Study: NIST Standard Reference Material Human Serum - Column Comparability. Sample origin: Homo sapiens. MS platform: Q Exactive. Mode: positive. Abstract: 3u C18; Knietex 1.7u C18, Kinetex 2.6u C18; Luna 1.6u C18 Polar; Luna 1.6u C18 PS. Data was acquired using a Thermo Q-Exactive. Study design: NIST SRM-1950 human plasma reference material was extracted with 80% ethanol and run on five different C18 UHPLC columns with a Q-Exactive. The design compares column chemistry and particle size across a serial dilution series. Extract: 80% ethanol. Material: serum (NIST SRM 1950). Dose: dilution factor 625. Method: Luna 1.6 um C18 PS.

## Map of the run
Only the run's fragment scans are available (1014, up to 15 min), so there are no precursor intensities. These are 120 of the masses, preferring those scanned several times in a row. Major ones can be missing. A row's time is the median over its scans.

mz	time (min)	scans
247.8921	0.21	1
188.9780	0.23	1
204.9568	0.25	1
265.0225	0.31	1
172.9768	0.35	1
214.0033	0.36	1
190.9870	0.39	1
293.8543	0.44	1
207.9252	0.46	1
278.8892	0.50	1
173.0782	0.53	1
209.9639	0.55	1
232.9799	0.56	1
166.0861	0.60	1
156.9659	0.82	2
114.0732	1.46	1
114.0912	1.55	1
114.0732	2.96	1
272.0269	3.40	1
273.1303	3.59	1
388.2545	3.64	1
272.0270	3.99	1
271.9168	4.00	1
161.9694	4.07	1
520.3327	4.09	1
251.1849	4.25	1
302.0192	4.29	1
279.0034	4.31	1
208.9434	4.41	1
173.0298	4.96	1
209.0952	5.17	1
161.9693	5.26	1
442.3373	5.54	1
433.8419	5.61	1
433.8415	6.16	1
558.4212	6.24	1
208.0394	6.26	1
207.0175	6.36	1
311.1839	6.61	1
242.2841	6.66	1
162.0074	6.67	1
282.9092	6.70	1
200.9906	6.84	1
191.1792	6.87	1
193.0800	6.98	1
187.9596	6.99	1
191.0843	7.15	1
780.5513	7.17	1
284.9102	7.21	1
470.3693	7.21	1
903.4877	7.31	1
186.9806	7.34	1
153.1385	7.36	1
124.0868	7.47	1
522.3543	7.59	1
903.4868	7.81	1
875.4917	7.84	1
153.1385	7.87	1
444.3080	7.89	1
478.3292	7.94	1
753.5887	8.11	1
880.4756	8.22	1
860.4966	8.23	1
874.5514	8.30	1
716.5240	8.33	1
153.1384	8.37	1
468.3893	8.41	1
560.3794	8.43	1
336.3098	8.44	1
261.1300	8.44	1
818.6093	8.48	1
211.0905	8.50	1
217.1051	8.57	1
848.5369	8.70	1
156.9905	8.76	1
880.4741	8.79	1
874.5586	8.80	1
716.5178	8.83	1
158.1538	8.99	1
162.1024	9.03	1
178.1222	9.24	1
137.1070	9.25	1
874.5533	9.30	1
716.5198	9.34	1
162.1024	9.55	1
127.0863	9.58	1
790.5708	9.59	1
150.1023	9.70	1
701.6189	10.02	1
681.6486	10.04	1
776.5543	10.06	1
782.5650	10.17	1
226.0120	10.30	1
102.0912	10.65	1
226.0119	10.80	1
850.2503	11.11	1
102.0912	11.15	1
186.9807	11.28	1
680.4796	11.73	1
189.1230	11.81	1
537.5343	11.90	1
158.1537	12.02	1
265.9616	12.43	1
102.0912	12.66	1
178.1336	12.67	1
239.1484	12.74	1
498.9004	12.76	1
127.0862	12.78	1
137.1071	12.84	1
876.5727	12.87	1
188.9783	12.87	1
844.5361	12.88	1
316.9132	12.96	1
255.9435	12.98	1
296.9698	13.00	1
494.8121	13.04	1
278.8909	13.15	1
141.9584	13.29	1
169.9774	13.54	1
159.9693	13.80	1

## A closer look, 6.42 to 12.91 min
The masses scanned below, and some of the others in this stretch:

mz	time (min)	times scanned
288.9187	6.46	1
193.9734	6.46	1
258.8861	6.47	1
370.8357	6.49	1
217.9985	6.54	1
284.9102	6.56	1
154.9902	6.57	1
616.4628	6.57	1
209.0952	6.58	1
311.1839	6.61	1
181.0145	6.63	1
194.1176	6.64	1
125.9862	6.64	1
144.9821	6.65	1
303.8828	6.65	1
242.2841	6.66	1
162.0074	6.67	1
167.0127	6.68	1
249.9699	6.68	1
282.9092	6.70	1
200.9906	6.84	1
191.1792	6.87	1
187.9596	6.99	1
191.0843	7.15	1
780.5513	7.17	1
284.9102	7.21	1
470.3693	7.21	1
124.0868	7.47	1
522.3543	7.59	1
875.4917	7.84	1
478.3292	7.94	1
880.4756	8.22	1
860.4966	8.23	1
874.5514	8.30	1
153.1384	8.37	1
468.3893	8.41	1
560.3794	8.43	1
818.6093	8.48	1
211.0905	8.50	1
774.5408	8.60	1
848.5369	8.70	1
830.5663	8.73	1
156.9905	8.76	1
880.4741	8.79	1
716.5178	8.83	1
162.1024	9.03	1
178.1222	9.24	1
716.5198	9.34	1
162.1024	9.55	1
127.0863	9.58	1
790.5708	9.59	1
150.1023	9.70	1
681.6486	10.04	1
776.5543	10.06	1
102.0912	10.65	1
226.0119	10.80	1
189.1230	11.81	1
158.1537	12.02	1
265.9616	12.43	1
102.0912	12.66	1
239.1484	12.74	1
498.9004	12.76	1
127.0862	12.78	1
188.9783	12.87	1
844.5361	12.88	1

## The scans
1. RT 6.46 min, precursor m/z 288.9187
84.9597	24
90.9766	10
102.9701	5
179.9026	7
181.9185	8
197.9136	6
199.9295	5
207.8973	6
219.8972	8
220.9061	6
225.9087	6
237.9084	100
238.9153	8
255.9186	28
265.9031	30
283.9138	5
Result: Reads as inorganic or metal-containing ion. Estimated probability 0.80.

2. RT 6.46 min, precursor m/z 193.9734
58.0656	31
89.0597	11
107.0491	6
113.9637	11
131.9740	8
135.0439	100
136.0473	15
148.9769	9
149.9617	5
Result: Reads as inorganic or metal-containing ion. A better scan would help confirm this. Estimated probability 0.78.

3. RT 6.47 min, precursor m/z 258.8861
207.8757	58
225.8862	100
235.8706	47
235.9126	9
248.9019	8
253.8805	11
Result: Probably not a sample metabolite as such: iron adduct ion, Fe2C4H5NO5+. Estimated probability 0.76.

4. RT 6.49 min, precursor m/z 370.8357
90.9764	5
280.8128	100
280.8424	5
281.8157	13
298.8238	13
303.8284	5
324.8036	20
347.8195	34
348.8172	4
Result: Reads as inorganic or metal-containing ion. Estimated probability 0.80.

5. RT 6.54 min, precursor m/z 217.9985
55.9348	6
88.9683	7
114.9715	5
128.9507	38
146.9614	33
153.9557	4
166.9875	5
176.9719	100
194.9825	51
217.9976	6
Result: Reads as inorganic or metal-containing ion. Estimated probability 0.80.

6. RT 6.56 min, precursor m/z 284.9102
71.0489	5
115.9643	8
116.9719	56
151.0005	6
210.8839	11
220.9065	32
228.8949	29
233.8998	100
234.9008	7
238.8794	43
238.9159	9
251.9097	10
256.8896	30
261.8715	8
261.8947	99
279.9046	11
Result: Reads as inorganic or metal-containing ion. Estimated probability 0.80.

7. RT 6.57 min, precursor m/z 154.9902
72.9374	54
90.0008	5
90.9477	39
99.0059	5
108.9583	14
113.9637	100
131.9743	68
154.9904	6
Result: Reads as inorganic or metal-containing ion. Estimated probability 0.80.

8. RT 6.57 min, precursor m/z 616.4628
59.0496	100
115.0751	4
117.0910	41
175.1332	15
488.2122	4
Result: [M+NH4]+ of C30H62O11, probably PPG (10), CC(O)COC(C)COC(C)COC(C)COC(C)COC(C)COC(C)COC(C)COC(C)COC(C)CO. Estimated probability 0.81. Class: Organooxygen compounds.
Possible structures for C30H62O11 [M+NH4]+ (probability):
PPG (10), CC(O)COC(C)COC(C)COC(C)COC(C)COC(C)COC(C)COC(C)COC(C)COC(C)CO, p=0.81
CC(O)COC(C)COC(C)COC(C)COC(C)COCC(C)OCC(C)OCC(C)OCC(C)OCC(C)O, p=0.06
other, p=0.13
Peaks:
59.0496 C3H7O+
115.0751 C6H11O2+
117.0910 C6H13O2+
175.1332 C9H19O3+

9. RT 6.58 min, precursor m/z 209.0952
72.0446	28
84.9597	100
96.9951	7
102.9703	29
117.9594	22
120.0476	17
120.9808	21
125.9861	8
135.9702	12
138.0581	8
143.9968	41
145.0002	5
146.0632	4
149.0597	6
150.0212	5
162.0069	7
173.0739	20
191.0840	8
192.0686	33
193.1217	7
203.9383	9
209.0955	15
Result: Mass differences fit NH3 to 192.0686, 2 H2O to 173.0739. No confident formula. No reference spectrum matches.

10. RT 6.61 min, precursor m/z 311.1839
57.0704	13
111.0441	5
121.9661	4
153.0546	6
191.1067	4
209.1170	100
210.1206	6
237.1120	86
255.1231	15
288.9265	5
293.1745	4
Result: Likely formula C17H26O5 ([M+H]+, ion C17H27O5+). Estimated probability 0.82.
Peaks:
57.0704 C4H9+
111.0441 C6H7O2+
153.0546 C8H9O3+
191.1067 C12H15O2+
209.1170 C12H17O3+
237.1120 C13H17O4+ (loss of C4H10O)
255.1231 C13H19O5+ (loss of C4H8)
293.1745 C17H25O4+ (loss of H2O)

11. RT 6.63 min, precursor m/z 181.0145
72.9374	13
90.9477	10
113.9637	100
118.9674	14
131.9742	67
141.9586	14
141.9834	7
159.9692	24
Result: Reads as inorganic or metal-containing ion. Estimated probability 0.80.

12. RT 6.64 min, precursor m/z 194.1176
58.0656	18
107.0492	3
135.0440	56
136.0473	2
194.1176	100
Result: Likely formula C11H16NO2 ([M]+, ion C11H16NO2+). Estimated probability 0.88.
Possible structures for C11H16NO2 [M]+ (probability):
(4-carboxyphenyl)methyl-trimethylazanium, C[N+](C)(C)Cc1ccc(C(=O)O)cc1, p=0.56
(3-carboxyphenyl)methyl-trimethylazanium, C[N+](C)(C)Cc1cccc(C(=O)O)c1, p=0.06
other, p=0.38
Peaks:
58.0656 C3H8N+
107.0492 C7H7O+ (loss of C4H9NO)
135.0440 C8H7O2+ (loss of C3H9N)
194.1176 C11H16NO2+ (precursor)

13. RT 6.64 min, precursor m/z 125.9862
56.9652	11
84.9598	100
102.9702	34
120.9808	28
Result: Probably not a sample metabolite as such: calcium adduct ion, CaC3H4NO2+. Estimated probability 0.65.

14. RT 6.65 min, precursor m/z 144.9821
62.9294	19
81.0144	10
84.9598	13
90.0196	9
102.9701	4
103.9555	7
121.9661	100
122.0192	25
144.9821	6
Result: Reads as inorganic or metal-containing ion. Estimated probability 0.80.

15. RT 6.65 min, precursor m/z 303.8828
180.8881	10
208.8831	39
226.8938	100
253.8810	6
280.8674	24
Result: Reads as inorganic or metal-containing ion. Estimated probability 0.80.

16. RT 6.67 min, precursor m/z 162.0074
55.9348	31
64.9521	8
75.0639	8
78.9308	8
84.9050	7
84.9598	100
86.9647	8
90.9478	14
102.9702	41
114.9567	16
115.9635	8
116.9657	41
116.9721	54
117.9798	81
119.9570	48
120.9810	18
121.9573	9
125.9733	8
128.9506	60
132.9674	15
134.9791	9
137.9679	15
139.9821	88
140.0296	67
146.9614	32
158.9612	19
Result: Reads as inorganic or metal-containing ion. Estimated probability 0.80.

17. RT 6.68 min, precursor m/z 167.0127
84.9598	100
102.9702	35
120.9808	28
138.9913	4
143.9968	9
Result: Reads as inorganic or metal-containing ion. Estimated probability 0.80.

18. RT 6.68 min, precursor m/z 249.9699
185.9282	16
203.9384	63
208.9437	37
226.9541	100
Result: Reads as inorganic or metal-containing ion. Estimated probability 0.80.

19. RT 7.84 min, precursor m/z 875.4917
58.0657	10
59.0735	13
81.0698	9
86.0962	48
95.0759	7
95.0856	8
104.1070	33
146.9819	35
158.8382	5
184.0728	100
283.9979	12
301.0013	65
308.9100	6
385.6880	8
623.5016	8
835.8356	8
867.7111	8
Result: No confident formula. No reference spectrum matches.

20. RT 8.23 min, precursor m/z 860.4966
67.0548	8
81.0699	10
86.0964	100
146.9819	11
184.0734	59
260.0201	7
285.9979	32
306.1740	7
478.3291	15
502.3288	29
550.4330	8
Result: No confident formula. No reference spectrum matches.

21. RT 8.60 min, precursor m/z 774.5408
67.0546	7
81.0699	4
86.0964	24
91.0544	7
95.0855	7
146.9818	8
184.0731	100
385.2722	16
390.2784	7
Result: Likely formula C45H76NO7P ([M+H]+, ion C45H77NO7P+). Estimated probability 0.86. Class: Glycerophospholipids.
Peaks:
67.0546 C5H7+
81.0699 C6H9+
86.0964 C5H12N+
91.0544 C7H7+
95.0855 C7H11+
184.0731 C5H15NO4P+

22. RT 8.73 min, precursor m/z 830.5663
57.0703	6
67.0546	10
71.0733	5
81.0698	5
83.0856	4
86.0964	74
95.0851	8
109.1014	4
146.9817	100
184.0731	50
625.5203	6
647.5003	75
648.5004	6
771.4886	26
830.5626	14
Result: Likely formula C46H82NO8P ([M+Na]+, ion C46H82NNaO8P+). Estimated probability 0.90. Class: Glycerophospholipids.
Peaks:
57.0703 C4H9+
67.0546 C5H7+
81.0698 C6H9+
83.0856 C6H11+
86.0964 C5H12N+
95.0851 C7H11+
109.1014 C8H13+
146.9817 C2H5NaO4P+
771.4886 C43H73NaO8P+ (loss of C3H9N)
830.5626 C46H82NNaO8P+ (precursor)

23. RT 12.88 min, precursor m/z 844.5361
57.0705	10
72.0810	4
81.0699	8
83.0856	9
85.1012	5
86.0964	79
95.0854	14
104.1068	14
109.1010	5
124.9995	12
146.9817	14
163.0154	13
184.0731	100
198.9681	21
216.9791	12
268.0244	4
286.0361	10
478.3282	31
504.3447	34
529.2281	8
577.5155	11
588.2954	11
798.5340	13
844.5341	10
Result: Mass differences fit CH2O2 to 798.5340. No confident formula. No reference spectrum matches.

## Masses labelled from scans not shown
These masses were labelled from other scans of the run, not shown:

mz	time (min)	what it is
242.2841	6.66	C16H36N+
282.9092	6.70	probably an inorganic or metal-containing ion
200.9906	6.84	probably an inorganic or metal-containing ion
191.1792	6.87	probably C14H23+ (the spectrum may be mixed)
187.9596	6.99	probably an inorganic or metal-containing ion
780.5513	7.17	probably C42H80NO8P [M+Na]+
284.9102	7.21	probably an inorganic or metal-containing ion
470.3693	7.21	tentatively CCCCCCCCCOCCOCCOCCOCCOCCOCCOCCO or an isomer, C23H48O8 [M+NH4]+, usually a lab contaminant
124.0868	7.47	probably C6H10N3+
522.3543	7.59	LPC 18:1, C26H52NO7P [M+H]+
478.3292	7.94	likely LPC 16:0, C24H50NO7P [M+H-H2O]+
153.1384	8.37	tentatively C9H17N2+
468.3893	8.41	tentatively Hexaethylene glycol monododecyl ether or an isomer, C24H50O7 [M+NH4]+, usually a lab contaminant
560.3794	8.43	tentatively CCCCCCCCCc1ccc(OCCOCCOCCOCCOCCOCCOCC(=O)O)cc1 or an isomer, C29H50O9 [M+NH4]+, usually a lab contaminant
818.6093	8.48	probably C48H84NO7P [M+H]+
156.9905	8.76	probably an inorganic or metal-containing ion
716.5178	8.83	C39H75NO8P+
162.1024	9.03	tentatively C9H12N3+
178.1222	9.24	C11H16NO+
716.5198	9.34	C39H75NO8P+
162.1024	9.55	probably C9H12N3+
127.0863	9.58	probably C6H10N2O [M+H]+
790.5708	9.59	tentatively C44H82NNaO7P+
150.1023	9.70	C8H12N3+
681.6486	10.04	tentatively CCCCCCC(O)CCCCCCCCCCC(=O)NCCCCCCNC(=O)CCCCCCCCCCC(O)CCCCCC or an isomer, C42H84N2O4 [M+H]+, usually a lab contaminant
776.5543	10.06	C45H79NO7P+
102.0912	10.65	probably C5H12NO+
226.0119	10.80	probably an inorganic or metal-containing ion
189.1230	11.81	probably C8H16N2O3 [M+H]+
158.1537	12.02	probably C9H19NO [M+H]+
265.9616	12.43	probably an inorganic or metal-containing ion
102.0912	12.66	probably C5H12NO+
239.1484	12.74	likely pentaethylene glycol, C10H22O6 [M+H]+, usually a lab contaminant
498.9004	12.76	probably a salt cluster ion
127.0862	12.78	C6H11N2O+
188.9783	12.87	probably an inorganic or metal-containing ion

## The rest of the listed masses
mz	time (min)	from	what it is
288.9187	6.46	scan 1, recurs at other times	probably an inorganic or metal-containing ion (perhaps background, or a peak's tail)
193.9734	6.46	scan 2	probably an inorganic or metal-containing ion
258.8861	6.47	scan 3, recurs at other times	probably an iron adduct ion (perhaps background, or a peak's tail)
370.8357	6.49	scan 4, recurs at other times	probably an inorganic or metal-containing ion (perhaps background, or a peak's tail)
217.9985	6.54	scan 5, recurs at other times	probably an inorganic or metal-containing ion (perhaps background, or a peak's tail)
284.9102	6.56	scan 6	probably an inorganic or metal-containing ion
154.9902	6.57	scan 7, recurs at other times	probably an inorganic or metal-containing ion (perhaps background, or a peak's tail)
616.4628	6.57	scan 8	likely PPG (10), C30H62O11 [M+NH4]+, usually a lab contaminant
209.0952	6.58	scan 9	unknown
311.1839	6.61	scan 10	probably C17H26O5 [M+H]+
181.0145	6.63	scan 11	probably an inorganic or metal-containing ion
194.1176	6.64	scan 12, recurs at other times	probably C11H16NO2 [M]+ (perhaps background, or a peak's tail)
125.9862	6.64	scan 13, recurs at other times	probably a calcium adduct ion (perhaps background, or a peak's tail)
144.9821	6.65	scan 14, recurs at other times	probably an inorganic or metal-containing ion (perhaps background, or a peak's tail)
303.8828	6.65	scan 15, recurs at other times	probably an inorganic or metal-containing ion (perhaps background, or a peak's tail)
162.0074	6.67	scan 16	probably an inorganic or metal-containing ion
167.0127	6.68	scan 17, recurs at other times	probably an inorganic or metal-containing ion (perhaps background, or a peak's tail)
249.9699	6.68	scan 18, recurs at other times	probably an inorganic or metal-containing ion (perhaps background, or a peak's tail)
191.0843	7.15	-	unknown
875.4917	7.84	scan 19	unknown
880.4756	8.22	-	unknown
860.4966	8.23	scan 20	unknown
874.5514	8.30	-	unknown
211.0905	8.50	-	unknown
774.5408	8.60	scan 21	probably C45H76NO7P [M+H]+
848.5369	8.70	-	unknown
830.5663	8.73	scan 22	probably C46H82NO8P [M+Na]+
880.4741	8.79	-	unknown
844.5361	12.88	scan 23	unknown